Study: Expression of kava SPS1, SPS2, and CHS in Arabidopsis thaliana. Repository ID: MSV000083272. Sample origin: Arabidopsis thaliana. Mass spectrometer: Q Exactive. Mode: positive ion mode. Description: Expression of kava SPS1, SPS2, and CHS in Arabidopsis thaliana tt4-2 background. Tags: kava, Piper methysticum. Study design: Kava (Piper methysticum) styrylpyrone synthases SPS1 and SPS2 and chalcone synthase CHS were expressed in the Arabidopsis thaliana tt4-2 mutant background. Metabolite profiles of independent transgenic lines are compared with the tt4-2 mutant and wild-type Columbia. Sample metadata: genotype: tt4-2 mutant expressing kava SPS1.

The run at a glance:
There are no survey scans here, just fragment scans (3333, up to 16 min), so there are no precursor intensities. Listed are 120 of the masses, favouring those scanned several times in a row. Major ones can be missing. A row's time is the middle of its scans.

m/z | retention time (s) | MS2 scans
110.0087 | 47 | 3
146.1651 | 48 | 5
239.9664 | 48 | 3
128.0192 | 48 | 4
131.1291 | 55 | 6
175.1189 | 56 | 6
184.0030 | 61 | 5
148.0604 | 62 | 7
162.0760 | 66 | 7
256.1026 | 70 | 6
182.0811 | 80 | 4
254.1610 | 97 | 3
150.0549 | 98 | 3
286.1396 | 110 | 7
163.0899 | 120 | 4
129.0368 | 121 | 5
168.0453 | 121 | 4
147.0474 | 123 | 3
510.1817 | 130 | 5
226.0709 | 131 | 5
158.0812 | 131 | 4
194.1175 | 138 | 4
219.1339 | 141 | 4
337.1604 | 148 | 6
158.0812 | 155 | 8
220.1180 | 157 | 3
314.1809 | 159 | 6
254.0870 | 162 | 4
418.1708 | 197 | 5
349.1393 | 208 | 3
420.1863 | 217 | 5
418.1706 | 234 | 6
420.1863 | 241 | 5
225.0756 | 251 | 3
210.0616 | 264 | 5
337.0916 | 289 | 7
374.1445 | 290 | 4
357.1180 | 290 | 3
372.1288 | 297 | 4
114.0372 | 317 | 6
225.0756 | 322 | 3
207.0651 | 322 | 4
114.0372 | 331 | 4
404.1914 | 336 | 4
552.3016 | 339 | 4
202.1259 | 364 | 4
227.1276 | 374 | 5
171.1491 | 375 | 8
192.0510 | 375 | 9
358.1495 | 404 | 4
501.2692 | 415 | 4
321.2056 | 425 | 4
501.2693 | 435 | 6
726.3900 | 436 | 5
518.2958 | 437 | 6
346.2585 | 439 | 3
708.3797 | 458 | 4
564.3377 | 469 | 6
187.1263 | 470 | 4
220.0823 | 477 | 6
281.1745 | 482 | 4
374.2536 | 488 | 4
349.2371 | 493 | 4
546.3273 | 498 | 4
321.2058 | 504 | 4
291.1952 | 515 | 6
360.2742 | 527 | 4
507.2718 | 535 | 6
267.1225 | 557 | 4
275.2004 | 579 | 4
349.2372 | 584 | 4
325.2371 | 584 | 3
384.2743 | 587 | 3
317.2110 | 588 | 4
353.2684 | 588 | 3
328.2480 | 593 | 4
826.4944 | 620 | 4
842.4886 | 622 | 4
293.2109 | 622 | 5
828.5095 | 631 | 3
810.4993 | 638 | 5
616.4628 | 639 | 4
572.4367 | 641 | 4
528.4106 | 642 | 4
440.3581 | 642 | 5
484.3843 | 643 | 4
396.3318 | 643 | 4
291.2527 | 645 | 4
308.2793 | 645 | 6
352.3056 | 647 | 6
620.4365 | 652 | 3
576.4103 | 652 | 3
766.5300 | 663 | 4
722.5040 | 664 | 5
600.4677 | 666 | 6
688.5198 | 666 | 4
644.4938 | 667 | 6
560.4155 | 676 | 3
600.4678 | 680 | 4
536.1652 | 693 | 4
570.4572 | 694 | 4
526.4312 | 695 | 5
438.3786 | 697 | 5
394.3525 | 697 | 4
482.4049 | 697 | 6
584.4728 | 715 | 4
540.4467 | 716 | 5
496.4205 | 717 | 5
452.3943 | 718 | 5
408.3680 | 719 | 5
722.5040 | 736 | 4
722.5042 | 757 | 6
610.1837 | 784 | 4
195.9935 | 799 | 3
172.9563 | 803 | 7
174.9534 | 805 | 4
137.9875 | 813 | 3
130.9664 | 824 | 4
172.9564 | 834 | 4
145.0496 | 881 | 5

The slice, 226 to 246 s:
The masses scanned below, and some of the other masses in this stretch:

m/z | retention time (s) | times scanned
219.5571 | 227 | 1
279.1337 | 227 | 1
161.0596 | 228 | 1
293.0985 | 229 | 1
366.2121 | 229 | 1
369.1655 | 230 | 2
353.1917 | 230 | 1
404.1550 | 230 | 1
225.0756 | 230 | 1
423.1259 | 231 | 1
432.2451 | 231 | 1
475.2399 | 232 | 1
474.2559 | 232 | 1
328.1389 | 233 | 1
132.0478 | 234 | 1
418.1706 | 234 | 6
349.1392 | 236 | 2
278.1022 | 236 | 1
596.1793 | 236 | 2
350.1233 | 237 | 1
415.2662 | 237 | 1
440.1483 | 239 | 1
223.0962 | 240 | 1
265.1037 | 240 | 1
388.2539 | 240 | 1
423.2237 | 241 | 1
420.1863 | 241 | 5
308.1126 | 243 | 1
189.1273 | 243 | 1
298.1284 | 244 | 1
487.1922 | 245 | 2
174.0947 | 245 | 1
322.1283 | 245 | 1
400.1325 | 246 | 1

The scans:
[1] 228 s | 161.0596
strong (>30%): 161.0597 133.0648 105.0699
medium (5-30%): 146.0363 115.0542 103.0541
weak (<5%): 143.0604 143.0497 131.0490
Ion formula C10H9O2+; adduct and structure open. Confidence 1.00.
Assigned peaks:
  161.0597: precursor
  146.0363: C9H6O2+•
  133.0648: C9H9O+ (loss of CO)
  131.0490: C9H7O+ (loss of CH2O)
  115.0542: C9H7+ (loss of CH2O2)
  105.0699: C8H9+ (loss of C2O2)
  103.0541: C8H7+ (loss of C2H2O2)

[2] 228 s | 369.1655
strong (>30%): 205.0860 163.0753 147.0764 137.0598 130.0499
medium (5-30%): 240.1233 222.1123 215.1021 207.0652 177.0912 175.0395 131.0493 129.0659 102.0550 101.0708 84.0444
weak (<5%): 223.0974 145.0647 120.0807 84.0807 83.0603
Ion C17H25N2O7+, likely [M+H]+ of C17H24N2O7; structure open. Confidence 1.00.
Chance of each structure for C17H24N2O7 [M+H]+:
  COc1cc(CCC(O)CC(=O)NC(CCC(N)=O)C(=O)O)ccc1O (in silico), p=0.20
  not listed, p=0.80
Assigned peaks:
  240.1233: C12H18NO4+ (loss of C5H7NO3)
  222.1123: C12H16NO3+ (loss of C5H9NO4)
  215.1021: C9H15N2O4+ (loss of C8H10O3)
  207.0652: C11H11O4+ (loss of C6H14N2O3)
  205.0860: C12H13O3+ (loss of C5H12N2O4)
  177.0912: C11H13O2+ (loss of C6H12N2O5)
  175.0395: C10H7O3+ (loss of C7H18N2O4)
  163.0753: C10H11O2+
  147.0764: C5H11N2O3+
  137.0598: C8H9O2+
  131.0493: C9H7O+
  130.0499: C5H8NO3+
  129.0659: C5H9N2O2+
  120.0807: C8H10N+
  102.0550: C4H8NO2+
  101.0708: C4H9N2O+
  84.0444: C4H6NO+

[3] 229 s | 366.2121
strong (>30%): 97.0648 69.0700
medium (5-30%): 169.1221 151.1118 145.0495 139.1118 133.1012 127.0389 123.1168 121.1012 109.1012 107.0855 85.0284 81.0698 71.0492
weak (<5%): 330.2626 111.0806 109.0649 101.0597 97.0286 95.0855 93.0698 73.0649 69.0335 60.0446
Ion C16H32NO8+, likely [M+NH4]+ of C16H28O8; structure open. Confidence 0.98.
Assigned peaks:
  169.1221: C10H17O2+ (loss of C6H15NO6)
  151.1118: C10H15O+
  145.0495: C6H9O4+
  139.1118: C9H15O+
  133.1012: C10H13+
  127.0389: C6H7O3+
  123.1168: C9H15+
  121.1012: C9H13+
  109.1012: C8H13+
  107.0855: C8H11+
  97.0648: C6H9O+
  97.0286: C5H5O2+
  85.0284: C4H5O2+
  81.0698: C6H9+
  71.0492: C4H7O+
  69.0700: C5H9+

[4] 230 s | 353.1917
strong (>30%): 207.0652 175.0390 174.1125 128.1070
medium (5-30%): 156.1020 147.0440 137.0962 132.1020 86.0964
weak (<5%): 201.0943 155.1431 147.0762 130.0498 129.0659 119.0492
Ion C14H29N2O8+, likely [M+NH4]+ of C14H25NO8; structure open. Confidence 0.91. Likely class: Carboxylic acids and derivatives.
Assigned peaks:
  207.0652: C11H11O4+
  175.0390: C10H7O3+
  174.1125: C8H16NO3+ (loss of C6H13NO5)
  156.1020: C8H14NO2+ (loss of C6H15NO6)
  147.0440: C9H7O2+
  137.0962: C9H13O+
  132.1020: C6H14NO2+
  130.0498: C5H8NO3+
  129.0659: C5H9N2O2+
  128.1070: C7H14NO+
  86.0964: C5H12N+

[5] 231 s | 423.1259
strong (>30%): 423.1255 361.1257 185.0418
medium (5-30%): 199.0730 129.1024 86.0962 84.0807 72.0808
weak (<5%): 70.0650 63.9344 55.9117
Candidate ion formulas, none certain: C16H19N6O8+, score 0.57. Top candidate: [M+H]+ of C16H18N6O8. Assuming C16H19N6O8+: fragment formulas: 361.1257 C15H17N6O5+, 199.0730 C9H7N6+, 129.1024 C6H13N2O+, 86.0962 C5H12N+, 84.0807 C5H10N+, 72.0808 C4H10N+. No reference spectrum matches.

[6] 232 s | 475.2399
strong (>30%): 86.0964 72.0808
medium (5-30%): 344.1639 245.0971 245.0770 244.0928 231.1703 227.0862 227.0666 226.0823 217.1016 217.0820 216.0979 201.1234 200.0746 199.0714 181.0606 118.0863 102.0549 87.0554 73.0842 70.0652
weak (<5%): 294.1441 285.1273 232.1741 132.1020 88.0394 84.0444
Ion C20H35N4O9+, likely [M+H]+ of C20H34N4O9; structure open. Confidence 0.99.
Assigned peaks:
  245.0770: C9H13N2O6+
  244.0928: C9H14N3O5+
  231.1703: C11H23N2O3+
  227.0862: C18H11+
  227.0666: C9H11N2O5+
  226.0823: C9H12N3O4+
  217.1016: C17H13+
  217.0820: C8H13N2O5+
  216.0979: C8H14N3O4+
  201.1234: C9H17N2O3+
  199.0714: C8H11N2O4+
  181.0606: C8H9N2O3+
  118.0863: C5H12NO2+
  102.0549: C4H8NO2+
  87.0554: C3H7N2O+
  86.0964: C5H12N+
  72.0808: C4H10N+
  70.0652: C4H8N+

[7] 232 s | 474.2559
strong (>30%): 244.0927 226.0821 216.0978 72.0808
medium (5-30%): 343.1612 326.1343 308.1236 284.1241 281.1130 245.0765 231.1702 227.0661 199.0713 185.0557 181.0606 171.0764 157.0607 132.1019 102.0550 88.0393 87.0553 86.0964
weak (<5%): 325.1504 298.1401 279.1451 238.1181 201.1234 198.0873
Ion C20H36N5O8+, likely [M+H]+ of C20H35N5O8; structure open. Confidence 0.99.
Assigned peaks:
  343.1612: C14H23N4O6+ (loss of C6H13NO2)
  326.1343: C14H20N3O6+ (loss of C6H16N2O2)
  325.1504: C14H21N4O5+ (loss of C6H15NO3)
  284.1241: C12H18N3O5+ (loss of C8H18N2O3)
  281.1130: C13H17N2O5+ (loss of C7H19N3O3)
  279.1451: C13H19N4O3+ (loss of C7H17NO5)
  245.0765: C9H13N2O6+
  244.0927: C9H14N3O5+
  238.1181: C11H16N3O3+
  231.1702: C11H23N2O3+
  227.0661: C9H11N2O5+
  226.0821: C9H12N3O4+
  216.0978: C8H14N3O4+
  201.1234: C9H17N2O3+
  199.0713: C8H11N2O4+
  198.0873: C8H12N3O3+
  185.0557: C7H9N2O4+
  181.0606: C8H9N2O3+
  171.0764: C7H11N2O3+
  157.0607: C6H9N2O3+
  132.1019: C6H14NO2+
  102.0550: C4H8NO2+
  88.0393: C3H6NO2+
  87.0553: C3H7N2O+
  86.0964: C5H12N+
  72.0808: C4H10N+

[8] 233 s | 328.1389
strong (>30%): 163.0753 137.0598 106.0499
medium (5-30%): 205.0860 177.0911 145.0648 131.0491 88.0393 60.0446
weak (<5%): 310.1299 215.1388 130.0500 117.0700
Ion C15H22NO7+, likely [M+H]+ of C15H21NO7; structure open. Confidence 0.99.
Chance of each structure for C15H21NO7 [M+H]+:
  COc1cc(CCC(O)CC(=O)NC(CO)C(=O)O)ccc1O (in silico), p=0.20
  not listed, p=0.80
Assigned peaks:
  205.0860: C12H13O3+ (loss of C3H9NO4)
  177.0911: C11H13O2+ (loss of C4H9NO5)
  163.0753: C10H11O2+ (loss of C5H11NO5)
  145.0648: C10H9O+ (loss of C5H13NO6)
  137.0598: C8H9O2+ (loss of C7H13NO5)
  131.0491: C9H7O+ (loss of C6H15NO6)
  106.0499: C3H8NO3+
  88.0393: C3H6NO2+
  60.0446: C2H6NO+

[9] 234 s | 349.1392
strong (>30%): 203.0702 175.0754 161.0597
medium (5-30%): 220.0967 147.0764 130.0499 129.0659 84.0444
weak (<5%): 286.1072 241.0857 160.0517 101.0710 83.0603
Ion formula C17H21N2O6+; adduct and structure open. Confidence 0.99.
Assigned peaks:
  220.0967: C12H14NO3+ (loss of C5H7NO3)
  203.0702: C12H11O3+ (loss of C5H10N2O3)
  175.0754: C11H11O2+ (loss of C6H10N2O4)
  161.0597: C10H9O2+ (loss of C7H12N2O4)
  147.0764: C5H11N2O3+
  130.0499: C5H8NO3+
  129.0659: C5H9N2O2+
  101.0710: C4H9N2O+
  84.0444: C4H6NO+

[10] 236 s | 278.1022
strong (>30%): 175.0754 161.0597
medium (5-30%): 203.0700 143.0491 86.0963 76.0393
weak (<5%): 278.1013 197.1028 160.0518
Ion formula C14H16NO5+; adduct and structure open. Confidence 0.99. Likely class: Carboxylic acids and derivatives.
Assigned peaks:
  278.1013: precursor
  203.0700: C12H11O3+ (loss of C2H5NO2)
  175.0754: C11H11O2+ (loss of C3H5NO3)
  161.0597: C10H9O2+ (loss of C4H7NO3)
  143.0491: C10H7O+ (loss of C4H9NO4)
  76.0393: C2H6NO2+

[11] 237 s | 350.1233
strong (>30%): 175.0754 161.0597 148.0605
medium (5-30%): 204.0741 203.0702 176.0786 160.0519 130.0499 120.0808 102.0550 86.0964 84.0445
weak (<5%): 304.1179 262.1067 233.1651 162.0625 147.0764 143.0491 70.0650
Ion C17H20NO7+, likely [M+H]+ of C17H19NO7; structure open. Confidence 0.86.
Assigned peaks:
  203.0702: C12H11O3+ (loss of C5H9NO4)
  175.0754: C11H11O2+ (loss of C6H9NO5)
  161.0597: C10H9O2+ (loss of C7H11NO5)
  148.0605: C5H10NO4+
  130.0499: C5H8NO3+
  120.0808: C8H10N+
  102.0550: C4H8NO2+
  86.0964: C5H12N+
  84.0445: C4H6NO+

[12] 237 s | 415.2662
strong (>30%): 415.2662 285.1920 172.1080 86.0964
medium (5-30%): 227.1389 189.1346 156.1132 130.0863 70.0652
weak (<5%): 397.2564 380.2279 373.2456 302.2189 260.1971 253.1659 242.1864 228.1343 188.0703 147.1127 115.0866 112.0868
Ion C18H35N6O5+, likely [M+H]+ of C18H34N6O5; structure open. Confidence 0.97.
Assigned peaks:
  415.2662: precursor
  285.1920: C13H25N4O3+ (loss of C5H10N2O2)
  227.1389: C11H19N2O3+ (loss of C7H16N4O2)
  189.1346: C7H17N4O2+
  188.0703: C11H10NO2+
  172.1080: C7H14N3O2+
  156.1132: C7H14N3O+
  147.1127: C6H15N2O2+
  130.0863: C6H12NO2+
  86.0964: C5H12N+
  70.0652: C4H8N+

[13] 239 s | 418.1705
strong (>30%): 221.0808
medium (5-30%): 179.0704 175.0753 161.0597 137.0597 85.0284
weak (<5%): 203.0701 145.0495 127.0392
Ion C18H28NO10+, likely [M+NH4]+ of C18H24O10; structure open. Confidence 0.99.
Assigned peaks:
  221.0808: C12H13O4+ (loss of C6H15NO6)
  179.0704: C10H11O3+
  175.0753: C11H11O2+
  161.0597: C10H9O2+
  145.0495: C6H9O4+
  137.0597: C8H9O2+
  85.0284: C4H5O2+

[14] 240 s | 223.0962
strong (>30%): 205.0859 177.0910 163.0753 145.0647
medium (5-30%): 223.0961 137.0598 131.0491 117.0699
Ion formula C12H15O4+; adduct and structure open. Confidence 1.00.
Assigned peaks:
  223.0961: precursor
  205.0859: C12H13O3+ (loss of H2O)
  177.0910: C11H13O2+ (loss of CH2O2)
  163.0753: C10H11O2+ (loss of C2H4O2)
  145.0647: C10H9O+ (loss of C2H6O3)
  137.0598: C8H9O2+ (loss of C4H6O2)
  131.0491: C9H7O+ (loss of C3H8O3)
  117.0699: C9H9+ (loss of C3H6O4)

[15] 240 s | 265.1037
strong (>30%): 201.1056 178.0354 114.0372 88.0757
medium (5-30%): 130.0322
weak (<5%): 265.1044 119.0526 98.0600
Ion C10H21N2O2S2+, likely [M+H]+ of C10H20N2O2S2; structure open. Confidence 0.99.
Chance of each structure for C10H20N2O2S2 [M+H]+:
  N-(4-methylsulfinylbutyl)morpholine-4-carbothioamide, CS(=O)CCCCNC(=S)N1CCOCC1, p=0.19
  not listed, p=0.81
Assigned peaks:
  265.1044: precursor
  201.1056: C9H17N2OS+ (loss of CH4OS)
  178.0354: C6H12NOS2+ (loss of C4H9NO)
  130.0322: C5H8NOS+ (loss of C5H13NOS)
  114.0372: C5H8NS+ (loss of C5H13NO2S)
  88.0757: C4H10NO+ (loss of C6H11NOS2)

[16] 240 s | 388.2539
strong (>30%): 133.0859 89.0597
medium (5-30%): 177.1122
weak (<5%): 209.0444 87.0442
[M+NH4]+ of C16H34O9: Octaethylene glycol, OCCOCCOCCOCCOCCOCCOCCOCCO. Confidence 0.91.
Chance of each structure for C16H34O9 [M+NH4]+:
  Octaethylene glycol, OCCOCCOCCOCCOCCOCCOCCOCCO, p=0.91
  not listed, p=0.09
Assigned peaks:
  177.1122: C8H17O4+ (piece *CCOCCOCCOCCO)
  133.0859: C6H13O3+ (piece *CCOCCOCCO)
  89.0597: C4H9O2+ (piece *CCOCCO)

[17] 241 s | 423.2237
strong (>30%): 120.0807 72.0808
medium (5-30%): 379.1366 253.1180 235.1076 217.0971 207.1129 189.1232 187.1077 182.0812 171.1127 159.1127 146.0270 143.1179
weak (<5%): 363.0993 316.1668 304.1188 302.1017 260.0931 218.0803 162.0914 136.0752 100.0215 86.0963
Ion C20H31N4O6+, likely [M+H]+ of C20H30N4O6; structure open. Confidence 0.93.
Assigned peaks:
  253.1180: C12H17N2O4+ (loss of C8H14N2O2)
  235.1076: C12H15N2O3+ (loss of C8H16N2O3)
  217.0971: C12H13N2O2+
  207.1129: C11H15N2O2+
  189.1232: C8H17N2O3+
  187.1077: C8H15N2O3+
  182.0812: C9H12NO3+
  171.1127: C8H15N2O2+
  162.0914: C10H12NO+
  159.1127: C7H15N2O2+
  143.1179: C7H15N2O+
  120.0807: C8H10N+
  86.0963: C5H12N+
  72.0808: C4H10N+

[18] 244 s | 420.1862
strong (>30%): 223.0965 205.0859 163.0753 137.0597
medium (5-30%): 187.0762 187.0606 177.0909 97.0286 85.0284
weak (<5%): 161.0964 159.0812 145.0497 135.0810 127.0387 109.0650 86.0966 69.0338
Ion C18H30NO10+, likely [M+NH4]+ of C18H26O10; structure open. Confidence 0.99.
Assigned peaks:
  223.0965: C12H15O4+ (loss of C6H15NO6)
  205.0859: C12H13O3+
  187.0762: C12H11O2+
  187.0606: C8H11O5+
  177.0909: C11H13O2+
  163.0753: C10H11O2+
  145.0497: C6H9O4+
  137.0597: C8H9O2+
  97.0286: C5H5O2+
  85.0284: C4H5O2+

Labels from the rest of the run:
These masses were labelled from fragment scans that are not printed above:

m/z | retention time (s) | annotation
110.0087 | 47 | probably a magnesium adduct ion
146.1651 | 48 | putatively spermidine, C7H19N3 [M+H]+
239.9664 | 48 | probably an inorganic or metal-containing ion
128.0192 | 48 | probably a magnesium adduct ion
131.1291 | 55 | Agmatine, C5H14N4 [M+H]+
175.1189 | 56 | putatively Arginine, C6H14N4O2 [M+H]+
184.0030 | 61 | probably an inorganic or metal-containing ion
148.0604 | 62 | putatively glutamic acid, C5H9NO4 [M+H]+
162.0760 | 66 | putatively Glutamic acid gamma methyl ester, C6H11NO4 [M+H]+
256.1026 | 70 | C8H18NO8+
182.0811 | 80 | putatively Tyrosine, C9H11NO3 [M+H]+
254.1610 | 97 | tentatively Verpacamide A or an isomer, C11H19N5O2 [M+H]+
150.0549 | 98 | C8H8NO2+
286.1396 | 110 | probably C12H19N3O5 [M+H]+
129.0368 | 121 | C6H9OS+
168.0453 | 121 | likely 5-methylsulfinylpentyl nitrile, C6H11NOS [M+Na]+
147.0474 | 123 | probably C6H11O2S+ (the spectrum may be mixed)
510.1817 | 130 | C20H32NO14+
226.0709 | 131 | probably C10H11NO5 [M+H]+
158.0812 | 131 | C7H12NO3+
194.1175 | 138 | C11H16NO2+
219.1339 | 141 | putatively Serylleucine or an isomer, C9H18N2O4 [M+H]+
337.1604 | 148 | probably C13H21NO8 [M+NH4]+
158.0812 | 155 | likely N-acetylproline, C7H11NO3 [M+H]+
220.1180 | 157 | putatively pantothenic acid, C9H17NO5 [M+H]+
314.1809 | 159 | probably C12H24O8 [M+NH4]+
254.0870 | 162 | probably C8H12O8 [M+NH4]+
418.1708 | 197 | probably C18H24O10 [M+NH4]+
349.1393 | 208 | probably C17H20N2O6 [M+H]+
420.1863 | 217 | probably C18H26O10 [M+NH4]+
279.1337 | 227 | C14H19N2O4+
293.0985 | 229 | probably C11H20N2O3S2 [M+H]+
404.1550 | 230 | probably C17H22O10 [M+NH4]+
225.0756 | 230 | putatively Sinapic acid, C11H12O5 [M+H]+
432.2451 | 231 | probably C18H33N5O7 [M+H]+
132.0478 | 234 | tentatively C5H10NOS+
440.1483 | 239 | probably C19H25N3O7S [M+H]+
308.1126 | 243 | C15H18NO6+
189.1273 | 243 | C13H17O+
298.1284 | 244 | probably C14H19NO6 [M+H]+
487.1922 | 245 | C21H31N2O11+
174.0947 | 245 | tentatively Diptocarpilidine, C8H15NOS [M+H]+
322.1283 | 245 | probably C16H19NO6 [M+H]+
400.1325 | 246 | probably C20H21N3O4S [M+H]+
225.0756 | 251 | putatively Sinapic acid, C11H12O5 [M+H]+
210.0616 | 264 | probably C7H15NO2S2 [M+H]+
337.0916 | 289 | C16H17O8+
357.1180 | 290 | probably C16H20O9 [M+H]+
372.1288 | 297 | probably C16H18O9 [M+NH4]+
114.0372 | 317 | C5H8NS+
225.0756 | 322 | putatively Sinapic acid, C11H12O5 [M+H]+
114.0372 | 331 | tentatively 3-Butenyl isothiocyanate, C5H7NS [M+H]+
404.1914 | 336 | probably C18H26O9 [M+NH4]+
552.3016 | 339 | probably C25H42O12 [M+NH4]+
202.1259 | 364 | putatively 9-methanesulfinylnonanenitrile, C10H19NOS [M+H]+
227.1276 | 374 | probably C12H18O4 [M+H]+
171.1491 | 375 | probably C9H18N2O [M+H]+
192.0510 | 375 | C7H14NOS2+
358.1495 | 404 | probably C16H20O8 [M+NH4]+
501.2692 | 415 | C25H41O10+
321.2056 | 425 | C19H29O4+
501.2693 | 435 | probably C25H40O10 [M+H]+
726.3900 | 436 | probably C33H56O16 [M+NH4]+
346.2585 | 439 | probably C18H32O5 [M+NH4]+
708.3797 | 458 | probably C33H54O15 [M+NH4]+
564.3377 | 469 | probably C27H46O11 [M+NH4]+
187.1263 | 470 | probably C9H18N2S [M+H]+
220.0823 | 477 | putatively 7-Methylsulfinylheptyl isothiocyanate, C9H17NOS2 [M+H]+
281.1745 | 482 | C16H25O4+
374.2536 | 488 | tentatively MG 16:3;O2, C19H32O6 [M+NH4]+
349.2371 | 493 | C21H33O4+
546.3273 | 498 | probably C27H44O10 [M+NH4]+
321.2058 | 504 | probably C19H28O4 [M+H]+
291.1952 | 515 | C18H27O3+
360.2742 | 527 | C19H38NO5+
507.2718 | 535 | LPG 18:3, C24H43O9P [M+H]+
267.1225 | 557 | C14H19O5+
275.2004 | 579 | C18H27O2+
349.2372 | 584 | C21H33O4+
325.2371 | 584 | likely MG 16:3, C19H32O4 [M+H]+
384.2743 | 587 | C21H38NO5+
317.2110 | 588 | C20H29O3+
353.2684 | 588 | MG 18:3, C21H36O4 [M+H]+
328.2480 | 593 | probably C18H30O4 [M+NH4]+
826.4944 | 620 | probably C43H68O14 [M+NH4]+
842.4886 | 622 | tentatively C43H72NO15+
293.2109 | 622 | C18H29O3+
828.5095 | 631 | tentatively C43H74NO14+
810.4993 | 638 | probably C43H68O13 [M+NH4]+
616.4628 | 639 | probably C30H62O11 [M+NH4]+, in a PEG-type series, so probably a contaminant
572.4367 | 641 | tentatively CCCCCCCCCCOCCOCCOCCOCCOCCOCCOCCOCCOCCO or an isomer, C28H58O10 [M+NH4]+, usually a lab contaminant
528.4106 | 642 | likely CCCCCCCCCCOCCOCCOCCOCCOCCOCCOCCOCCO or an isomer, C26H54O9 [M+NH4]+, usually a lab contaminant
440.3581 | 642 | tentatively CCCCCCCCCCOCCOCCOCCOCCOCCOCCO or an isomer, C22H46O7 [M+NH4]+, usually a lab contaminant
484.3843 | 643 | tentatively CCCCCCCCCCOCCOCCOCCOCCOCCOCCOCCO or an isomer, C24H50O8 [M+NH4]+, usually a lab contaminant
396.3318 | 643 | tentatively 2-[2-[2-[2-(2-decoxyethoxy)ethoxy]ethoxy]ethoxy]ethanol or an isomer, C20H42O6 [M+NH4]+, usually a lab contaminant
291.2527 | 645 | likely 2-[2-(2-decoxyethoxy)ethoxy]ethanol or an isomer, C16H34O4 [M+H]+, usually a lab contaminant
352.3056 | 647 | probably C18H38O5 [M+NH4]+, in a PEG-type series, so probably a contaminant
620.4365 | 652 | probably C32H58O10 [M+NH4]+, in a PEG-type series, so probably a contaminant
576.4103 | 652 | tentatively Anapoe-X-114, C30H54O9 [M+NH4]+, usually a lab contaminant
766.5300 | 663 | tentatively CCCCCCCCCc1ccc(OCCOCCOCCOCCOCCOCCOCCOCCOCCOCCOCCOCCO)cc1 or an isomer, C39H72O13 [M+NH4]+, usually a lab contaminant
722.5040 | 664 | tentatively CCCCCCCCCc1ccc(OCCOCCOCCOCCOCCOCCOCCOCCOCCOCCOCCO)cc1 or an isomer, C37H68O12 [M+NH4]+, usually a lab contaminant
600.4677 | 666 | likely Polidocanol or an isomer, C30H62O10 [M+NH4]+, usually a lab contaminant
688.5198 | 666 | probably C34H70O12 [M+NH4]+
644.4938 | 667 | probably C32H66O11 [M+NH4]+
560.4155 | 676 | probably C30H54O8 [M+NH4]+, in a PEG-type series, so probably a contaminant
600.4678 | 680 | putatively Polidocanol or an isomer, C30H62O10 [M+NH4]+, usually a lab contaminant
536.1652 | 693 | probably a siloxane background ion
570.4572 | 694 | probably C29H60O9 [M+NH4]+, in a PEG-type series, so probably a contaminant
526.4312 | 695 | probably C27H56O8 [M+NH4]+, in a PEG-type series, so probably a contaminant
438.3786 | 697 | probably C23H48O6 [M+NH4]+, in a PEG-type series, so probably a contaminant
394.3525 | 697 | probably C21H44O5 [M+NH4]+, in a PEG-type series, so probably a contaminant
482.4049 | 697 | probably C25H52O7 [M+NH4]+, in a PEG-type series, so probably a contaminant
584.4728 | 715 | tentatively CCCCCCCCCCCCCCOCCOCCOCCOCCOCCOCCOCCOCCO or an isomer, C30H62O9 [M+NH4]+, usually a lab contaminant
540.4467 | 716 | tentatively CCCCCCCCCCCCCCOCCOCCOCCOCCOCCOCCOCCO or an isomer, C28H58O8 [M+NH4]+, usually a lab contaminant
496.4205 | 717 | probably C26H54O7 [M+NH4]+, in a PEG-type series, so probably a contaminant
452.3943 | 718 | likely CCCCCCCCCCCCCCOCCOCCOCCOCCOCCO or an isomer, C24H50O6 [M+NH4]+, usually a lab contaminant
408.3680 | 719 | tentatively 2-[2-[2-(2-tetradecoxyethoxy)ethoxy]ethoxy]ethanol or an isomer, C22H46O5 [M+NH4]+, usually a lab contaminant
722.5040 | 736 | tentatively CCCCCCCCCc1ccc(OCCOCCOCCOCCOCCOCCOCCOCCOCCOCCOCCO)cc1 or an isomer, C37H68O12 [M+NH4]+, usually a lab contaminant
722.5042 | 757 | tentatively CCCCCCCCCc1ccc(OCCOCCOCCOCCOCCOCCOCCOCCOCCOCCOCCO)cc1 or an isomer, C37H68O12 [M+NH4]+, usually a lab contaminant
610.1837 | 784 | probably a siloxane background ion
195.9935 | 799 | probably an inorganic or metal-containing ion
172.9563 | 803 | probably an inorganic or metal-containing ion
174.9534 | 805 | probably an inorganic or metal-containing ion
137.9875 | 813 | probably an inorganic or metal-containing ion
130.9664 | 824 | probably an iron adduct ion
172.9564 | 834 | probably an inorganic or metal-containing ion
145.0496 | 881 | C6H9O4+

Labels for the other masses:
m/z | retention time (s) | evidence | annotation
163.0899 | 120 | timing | probably [M+NH4]+ of the molecule that gives 168.0453 (likely 5-methylsulfinylpentyl nitrile)
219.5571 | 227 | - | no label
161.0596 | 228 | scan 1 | C10H9O2+
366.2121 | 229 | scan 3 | probably C16H28O8 [M+NH4]+
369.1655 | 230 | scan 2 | probably C17H24N2O7 [M+H]+
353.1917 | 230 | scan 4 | probably C14H25NO8 [M+NH4]+
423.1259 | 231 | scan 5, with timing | probably [M+Na]+ of the molecule that gives 418.1706 (C18H24O10)
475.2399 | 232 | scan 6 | probably C20H34N4O9 [M+H]+
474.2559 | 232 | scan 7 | probably C20H35N5O8 [M+H]+
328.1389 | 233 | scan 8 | probably C15H21NO7 [M+H]+
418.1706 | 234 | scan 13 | probably C18H24O10 [M+NH4]+
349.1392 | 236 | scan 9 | C17H21N2O6+
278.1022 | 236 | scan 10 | C14H16NO5+
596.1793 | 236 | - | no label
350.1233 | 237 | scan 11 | probably C17H19NO7 [M+H]+
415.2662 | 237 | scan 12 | probably C18H34N6O5 [M+H]+
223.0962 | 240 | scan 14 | C12H15O4+
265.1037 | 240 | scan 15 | probably C10H20N2O2S2 [M+H]+
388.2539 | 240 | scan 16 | Octaethylene glycol, C16H34O9 [M+NH4]+, usually a lab contaminant
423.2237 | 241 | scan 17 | probably C20H30N4O6 [M+H]+
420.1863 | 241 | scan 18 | probably C18H26O10 [M+NH4]+
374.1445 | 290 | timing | probably [M+NH4]+ of the molecule that gives 357.1180 (C16H20O9)
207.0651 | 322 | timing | probably [M+H-H2O]+ of the molecule that gives 225.0756 (putatively Sinapic acid)
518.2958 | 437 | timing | probably [M+NH4]+ of the molecule that gives 501.2693 (C25H40O10)
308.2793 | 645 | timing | probably [M+NH4]+ of the molecule that gives 291.2527 (likely 2-[2-(2-decoxyethoxy)ethoxy]ethanol or an isomer), usually a lab contaminant

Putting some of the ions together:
- At 121 s, 2 masses probably come from one molecule, likely 5-methylsulfinylpentyl nitrile (C6H11NOS): 168.0453 [M+Na]+ and 163.0899 [M+NH4]+.
- At 234 s, 2 masses probably come from one molecule, C18H24O10: 418.1706 [M+NH4]+ and 423.1259 [M+Na]+.
- At 290 s, 2 masses probably come from one molecule, C16H20O9: 357.1180 [M+H]+ and 374.1445 [M+NH4]+.
- At 322 s, 2 masses probably come from one molecule, putatively Sinapic acid (C11H12O5): 225.0756 [M+H]+ and 207.0651 [M+H-H2O]+.
- At 435 s, 2 masses probably come from one molecule, C25H40O10: 501.2693 [M+H]+ and 518.2958 [M+NH4]+.
- At 645 s, 2 masses probably come from one molecule, likely 2-[2-(2-decoxyethoxy)ethoxy]ethanol or an isomer (C16H34O4), usually a lab contaminant: 291.2527 [M+H]+ and 308.2793 [M+NH4]+.